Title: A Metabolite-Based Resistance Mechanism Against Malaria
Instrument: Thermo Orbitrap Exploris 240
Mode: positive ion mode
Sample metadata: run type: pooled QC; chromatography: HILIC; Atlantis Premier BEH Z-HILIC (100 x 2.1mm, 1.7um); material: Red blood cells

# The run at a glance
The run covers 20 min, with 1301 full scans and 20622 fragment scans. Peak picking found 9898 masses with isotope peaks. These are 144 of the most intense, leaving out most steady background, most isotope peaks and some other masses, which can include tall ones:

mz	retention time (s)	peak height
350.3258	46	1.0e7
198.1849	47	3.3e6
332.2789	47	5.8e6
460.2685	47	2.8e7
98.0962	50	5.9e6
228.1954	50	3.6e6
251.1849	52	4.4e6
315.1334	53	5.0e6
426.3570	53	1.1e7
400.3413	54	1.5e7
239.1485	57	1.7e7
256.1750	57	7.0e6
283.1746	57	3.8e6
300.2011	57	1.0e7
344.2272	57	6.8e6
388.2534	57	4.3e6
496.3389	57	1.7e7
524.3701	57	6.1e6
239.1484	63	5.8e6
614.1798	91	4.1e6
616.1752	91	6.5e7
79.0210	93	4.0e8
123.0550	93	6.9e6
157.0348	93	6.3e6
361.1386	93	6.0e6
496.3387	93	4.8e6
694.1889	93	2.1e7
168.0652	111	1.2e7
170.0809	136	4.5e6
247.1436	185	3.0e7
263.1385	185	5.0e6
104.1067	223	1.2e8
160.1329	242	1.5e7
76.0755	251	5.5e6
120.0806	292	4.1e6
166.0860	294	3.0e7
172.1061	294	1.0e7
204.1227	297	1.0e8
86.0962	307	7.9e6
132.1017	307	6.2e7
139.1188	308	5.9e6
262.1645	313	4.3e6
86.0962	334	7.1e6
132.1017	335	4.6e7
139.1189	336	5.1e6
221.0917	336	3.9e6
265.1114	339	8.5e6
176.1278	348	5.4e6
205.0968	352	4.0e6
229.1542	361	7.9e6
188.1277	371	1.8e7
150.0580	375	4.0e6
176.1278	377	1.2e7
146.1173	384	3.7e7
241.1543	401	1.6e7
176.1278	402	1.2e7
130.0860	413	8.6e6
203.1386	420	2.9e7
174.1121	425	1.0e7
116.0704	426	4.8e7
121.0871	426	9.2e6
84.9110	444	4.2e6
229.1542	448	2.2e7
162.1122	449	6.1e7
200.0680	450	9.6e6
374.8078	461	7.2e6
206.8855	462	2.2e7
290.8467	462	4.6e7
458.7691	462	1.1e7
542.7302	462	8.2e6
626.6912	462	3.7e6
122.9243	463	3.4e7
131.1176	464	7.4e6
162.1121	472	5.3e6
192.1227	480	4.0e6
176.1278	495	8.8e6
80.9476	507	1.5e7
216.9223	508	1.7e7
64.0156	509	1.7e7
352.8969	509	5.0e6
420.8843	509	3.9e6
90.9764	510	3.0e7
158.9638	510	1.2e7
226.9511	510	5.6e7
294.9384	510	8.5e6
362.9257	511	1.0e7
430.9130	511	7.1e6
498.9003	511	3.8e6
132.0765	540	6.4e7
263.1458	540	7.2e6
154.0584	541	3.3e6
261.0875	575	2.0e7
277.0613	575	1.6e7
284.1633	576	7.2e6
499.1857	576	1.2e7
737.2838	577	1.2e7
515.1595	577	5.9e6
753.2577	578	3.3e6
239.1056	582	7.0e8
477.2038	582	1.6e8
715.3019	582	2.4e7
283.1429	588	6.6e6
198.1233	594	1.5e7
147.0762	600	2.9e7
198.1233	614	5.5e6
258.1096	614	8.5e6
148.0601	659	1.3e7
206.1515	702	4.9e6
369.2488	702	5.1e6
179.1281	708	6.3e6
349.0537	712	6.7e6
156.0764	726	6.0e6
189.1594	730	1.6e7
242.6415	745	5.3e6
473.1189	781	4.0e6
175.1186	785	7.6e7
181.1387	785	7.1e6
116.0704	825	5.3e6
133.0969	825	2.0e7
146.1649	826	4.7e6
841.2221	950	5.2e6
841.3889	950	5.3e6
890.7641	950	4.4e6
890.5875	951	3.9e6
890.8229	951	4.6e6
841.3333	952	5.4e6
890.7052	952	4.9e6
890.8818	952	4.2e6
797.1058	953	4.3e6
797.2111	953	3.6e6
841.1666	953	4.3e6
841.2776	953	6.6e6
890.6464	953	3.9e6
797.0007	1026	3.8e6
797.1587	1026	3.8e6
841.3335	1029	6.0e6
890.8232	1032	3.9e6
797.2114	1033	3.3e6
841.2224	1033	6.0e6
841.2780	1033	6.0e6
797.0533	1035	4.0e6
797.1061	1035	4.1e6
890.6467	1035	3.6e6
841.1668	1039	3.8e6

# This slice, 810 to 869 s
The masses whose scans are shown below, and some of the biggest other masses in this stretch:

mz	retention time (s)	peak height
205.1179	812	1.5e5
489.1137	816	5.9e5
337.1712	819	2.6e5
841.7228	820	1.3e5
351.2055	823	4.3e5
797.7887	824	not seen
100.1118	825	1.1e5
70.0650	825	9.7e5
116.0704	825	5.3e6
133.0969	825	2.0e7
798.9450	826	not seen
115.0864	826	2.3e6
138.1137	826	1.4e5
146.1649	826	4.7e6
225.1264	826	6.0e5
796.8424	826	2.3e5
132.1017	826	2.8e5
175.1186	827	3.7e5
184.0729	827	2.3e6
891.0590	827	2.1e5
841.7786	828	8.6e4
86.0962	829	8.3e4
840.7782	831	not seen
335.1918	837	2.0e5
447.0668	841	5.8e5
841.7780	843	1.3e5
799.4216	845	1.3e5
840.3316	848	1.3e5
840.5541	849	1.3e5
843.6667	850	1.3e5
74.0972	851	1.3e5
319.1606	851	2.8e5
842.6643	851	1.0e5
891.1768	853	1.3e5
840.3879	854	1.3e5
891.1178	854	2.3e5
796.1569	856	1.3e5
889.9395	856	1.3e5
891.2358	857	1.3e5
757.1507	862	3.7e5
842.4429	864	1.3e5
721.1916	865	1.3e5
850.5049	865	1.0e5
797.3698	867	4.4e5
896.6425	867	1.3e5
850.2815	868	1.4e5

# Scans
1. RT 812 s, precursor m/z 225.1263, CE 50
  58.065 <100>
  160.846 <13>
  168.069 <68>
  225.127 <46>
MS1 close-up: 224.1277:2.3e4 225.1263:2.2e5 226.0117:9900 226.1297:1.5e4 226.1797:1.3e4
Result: The ion is C8H21N2O3S+. Confidence 0.95.

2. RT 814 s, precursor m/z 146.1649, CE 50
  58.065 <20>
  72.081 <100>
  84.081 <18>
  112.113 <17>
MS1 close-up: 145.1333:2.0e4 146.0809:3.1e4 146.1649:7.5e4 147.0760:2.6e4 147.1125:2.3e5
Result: Best structure, with high confidence: spermidine, NCCCCNCCCN (C7H19N3, [M+H]+). Confidence 0.93. Class: Organonitrogen compounds.
Structure candidates for C7H19N3 [M+H]+, most likely first:
93% spermidine, NCCCCNCCCN
7% not listed

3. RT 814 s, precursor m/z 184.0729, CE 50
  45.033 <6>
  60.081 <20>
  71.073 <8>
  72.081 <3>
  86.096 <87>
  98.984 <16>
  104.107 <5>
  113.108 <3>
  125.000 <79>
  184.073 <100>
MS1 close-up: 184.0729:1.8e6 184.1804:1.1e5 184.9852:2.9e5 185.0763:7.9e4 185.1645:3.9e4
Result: The ion is C5H15NO4P+. May be an in-source fragment. Confidence 1.00.

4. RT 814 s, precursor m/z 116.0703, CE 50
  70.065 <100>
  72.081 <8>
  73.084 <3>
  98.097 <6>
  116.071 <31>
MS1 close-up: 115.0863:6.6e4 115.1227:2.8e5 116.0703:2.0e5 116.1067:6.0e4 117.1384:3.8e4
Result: The ion is C5H10NO2+. Confidence 1.00. Class: Carboxylic acids and derivatives. May be an in-source fragment.

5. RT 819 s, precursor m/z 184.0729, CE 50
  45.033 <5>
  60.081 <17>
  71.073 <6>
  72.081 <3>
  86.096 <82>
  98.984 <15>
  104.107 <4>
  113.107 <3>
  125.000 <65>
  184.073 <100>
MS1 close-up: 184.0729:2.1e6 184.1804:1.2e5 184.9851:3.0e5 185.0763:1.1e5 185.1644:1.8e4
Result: The ion is C5H15NO4P+. May be an in-source fragment. Confidence 1.00.

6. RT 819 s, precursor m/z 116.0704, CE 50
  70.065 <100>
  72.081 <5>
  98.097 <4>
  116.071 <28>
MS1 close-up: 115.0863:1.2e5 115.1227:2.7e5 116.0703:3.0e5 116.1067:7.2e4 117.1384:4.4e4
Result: The ion is C5H10NO2+. Confidence 1.00. Class: Carboxylic acids and derivatives. May be an in-source fragment.

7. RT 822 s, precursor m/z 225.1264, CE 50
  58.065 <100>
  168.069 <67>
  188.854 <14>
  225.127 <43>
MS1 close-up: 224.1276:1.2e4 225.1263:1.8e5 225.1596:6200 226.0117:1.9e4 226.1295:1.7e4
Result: The ion is C8H21N2O3S+. Confidence 0.93.

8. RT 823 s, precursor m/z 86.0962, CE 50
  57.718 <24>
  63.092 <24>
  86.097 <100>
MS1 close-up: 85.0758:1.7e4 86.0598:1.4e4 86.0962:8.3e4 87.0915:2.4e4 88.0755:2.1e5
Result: The ion is C5H12N+. A better scan would help confirm this.

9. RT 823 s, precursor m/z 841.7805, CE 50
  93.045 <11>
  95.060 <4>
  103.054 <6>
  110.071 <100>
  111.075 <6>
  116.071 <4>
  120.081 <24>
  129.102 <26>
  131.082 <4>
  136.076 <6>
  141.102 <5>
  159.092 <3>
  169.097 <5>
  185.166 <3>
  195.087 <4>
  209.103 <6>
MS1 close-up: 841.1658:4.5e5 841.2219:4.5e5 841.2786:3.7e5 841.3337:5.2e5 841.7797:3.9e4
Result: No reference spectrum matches. No formula scored well. By mass alone: 136.076 C8H10NO+, 129.102 C6H13N2O+, 120.081 C8H10N+, 110.071 C5H8N3+, 93.045 C5H5N2+. Commonly read as 120.081 (phenylalanine immonium), 110.071 (histidine immonium), though other structures fit. The spectrum may be mixed.

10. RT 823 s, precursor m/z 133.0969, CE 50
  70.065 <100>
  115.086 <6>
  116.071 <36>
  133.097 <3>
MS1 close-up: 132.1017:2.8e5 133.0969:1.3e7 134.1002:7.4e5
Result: [M+H]+ of C5H12N2O2, probably Ornithine, NCCCC(N)C(=O)O. Confidence 0.83. Class: Carboxylic acids and derivatives.
Structure candidates for C5H12N2O2 [M+H]+, most likely first:
83% Ornithine, NCCCC(N)C(=O)O
17% not listed

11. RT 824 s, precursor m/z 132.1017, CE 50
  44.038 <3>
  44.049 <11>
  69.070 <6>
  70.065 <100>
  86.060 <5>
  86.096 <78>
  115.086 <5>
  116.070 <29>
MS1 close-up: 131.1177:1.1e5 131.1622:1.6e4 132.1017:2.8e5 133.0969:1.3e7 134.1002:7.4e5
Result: Tentatively Leucine, CC(C)CC(N)C(=O)O or a related isomer (C6H13NO2, [M+H]+). Confidence 0.62. Class: Carboxylic acids and derivatives.

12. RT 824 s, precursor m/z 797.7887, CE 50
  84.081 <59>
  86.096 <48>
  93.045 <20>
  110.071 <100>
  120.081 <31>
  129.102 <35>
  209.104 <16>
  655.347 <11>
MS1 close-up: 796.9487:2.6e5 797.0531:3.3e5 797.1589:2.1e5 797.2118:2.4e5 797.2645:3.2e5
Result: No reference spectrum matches. No formula scored well. By mass alone: 129.102 C6H13N2O+, 120.081 C8H10N+, 110.071 C5H8N3+, 86.096 C5H12N+, 84.081 C5H10N+. Commonly read as 120.081 (phenylalanine immonium), 110.071 (histidine immonium), 86.096 (leucine or isoleucine immonium), though other structures fit.

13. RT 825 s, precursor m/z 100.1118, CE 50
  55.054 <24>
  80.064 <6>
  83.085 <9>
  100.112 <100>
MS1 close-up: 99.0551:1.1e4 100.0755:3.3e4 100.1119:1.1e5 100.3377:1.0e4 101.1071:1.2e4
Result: The ion is C6H14N+. Confidence 1.00.

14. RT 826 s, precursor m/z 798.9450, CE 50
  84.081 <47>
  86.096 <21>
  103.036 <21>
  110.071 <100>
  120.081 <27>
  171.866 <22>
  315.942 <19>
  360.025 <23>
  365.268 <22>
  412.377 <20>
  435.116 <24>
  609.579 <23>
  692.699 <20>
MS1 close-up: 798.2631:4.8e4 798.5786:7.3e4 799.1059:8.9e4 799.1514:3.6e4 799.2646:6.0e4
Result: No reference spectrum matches. No formula scored well. By mass alone: 120.081 C8H10N+, 110.071 C5H8N3+, 86.096 C5H12N+, 84.081 C5H10N+. Commonly read as 120.081 (phenylalanine immonium), 110.071 (histidine immonium), 86.096 (leucine or isoleucine immonium), though other structures fit.

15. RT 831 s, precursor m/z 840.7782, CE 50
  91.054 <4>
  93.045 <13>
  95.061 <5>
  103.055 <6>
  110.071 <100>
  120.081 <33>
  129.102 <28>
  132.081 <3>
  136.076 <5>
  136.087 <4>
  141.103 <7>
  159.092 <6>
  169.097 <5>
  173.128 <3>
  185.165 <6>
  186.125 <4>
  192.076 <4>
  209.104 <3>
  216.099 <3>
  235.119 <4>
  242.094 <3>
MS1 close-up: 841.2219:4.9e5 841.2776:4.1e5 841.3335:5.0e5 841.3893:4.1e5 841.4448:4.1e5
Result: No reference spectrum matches. No formula scored well. By mass alone: 141.103 C7H13N2O+, 129.102 C6H13N2O+, 120.081 C8H10N+, 110.071 C5H8N3+, 93.045 C5H5N2+. Commonly read as 120.081 (phenylalanine immonium), 110.071 (histidine immonium), though other structures fit.

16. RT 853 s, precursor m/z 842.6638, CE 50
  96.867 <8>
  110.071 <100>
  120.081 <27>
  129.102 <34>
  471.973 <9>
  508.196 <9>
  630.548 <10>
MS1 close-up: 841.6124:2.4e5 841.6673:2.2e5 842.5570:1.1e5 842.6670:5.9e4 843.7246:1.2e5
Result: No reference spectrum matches. No formula scored well. By mass alone: 129.102 C6H13N2O+, 110.071 C5H8N3+. Commonly read as 110.071 (histidine immonium), though other structures fit. The spectrum may be mixed.

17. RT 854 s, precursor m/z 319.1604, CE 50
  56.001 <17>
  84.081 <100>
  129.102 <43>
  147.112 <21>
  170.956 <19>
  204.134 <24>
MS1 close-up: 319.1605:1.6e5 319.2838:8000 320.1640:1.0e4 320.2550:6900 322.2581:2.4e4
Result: Likely formula C12H22N4O6 ([M+H]+, ion C12H23N4O6+). Confidence 0.98.
Structure candidates for C12H22N4O6 [M+H]+, most likely first:
5% aspartylglycyllysine, NCCCCC(NC(=O)CNC(=O)C(N)CC(=O)O)C(=O)O
4% Asp-Lys-Gly, NCCCCC(NC(=O)C(N)CC(=O)O)C(=O)NCC(=O)O
4% Lys-Gly-Asp, NCCCCC(N)C(=O)NCC(=O)NC(CC(=O)O)C(=O)O
87% not listed

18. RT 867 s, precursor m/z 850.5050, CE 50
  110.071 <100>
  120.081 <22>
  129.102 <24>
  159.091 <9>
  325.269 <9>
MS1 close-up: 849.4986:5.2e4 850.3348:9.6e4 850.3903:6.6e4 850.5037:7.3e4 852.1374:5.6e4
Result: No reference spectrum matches. No formula scored well. By mass alone: 129.102 C6H13N2O+, 120.081 C8H10N+, 110.071 C5H8N3+. Commonly read as 120.081 (phenylalanine immonium), 110.071 (histidine immonium), though other structures fit. The spectrum may be mixed.

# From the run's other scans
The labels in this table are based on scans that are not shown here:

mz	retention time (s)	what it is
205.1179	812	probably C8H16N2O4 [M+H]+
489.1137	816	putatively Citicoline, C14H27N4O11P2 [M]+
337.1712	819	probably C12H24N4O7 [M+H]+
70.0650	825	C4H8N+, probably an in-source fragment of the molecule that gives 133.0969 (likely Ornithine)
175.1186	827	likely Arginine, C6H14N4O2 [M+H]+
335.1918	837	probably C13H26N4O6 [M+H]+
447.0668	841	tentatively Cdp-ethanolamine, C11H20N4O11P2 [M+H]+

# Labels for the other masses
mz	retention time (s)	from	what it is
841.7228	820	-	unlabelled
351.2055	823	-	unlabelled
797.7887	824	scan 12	unlabelled
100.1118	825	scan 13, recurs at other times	C6H14N+ (perhaps background, or a peak's tail)
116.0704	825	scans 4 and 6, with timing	probably [M+H-NH3]+ of the molecule that gives 133.0969 (likely Ornithine)
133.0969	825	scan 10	likely Ornithine, C5H12N2O2 [M+H]+
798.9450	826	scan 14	unlabelled
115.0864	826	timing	probably [M+H-H2O]+ of the molecule that gives 133.0969 (likely Ornithine)
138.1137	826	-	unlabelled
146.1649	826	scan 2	spermidine, C7H19N3 [M+H]+
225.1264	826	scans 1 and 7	C8H21N2O3S+
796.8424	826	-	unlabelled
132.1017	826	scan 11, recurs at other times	tentatively Leucine or an isomer, C6H13NO2 [M+H]+ (perhaps background, or a peak's tail)
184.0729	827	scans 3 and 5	C5H15NO4P+
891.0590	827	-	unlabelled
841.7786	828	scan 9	unlabelled
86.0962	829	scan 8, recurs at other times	probably C5H12N+ (perhaps background, or a peak's tail)
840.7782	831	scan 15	unlabelled
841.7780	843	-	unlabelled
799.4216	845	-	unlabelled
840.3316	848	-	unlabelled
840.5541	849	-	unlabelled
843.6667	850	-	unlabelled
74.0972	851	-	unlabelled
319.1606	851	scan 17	probably C12H22N4O6 [M+H]+
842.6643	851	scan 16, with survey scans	probably an isotope peak of 842.0002
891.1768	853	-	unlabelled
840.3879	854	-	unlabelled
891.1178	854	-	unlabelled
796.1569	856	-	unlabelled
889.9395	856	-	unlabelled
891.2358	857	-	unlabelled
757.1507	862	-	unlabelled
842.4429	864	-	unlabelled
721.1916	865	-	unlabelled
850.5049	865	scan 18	unlabelled
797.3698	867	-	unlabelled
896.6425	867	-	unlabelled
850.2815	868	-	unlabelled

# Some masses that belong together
- At 825 s, 4 masses probably come from one molecule, likely Ornithine (C5H12N2O2): 133.0969 [M+H]+, 115.0864 [M+H-H2O]+, 116.0704 [M+H-NH3]+ and 70.0650 fragment.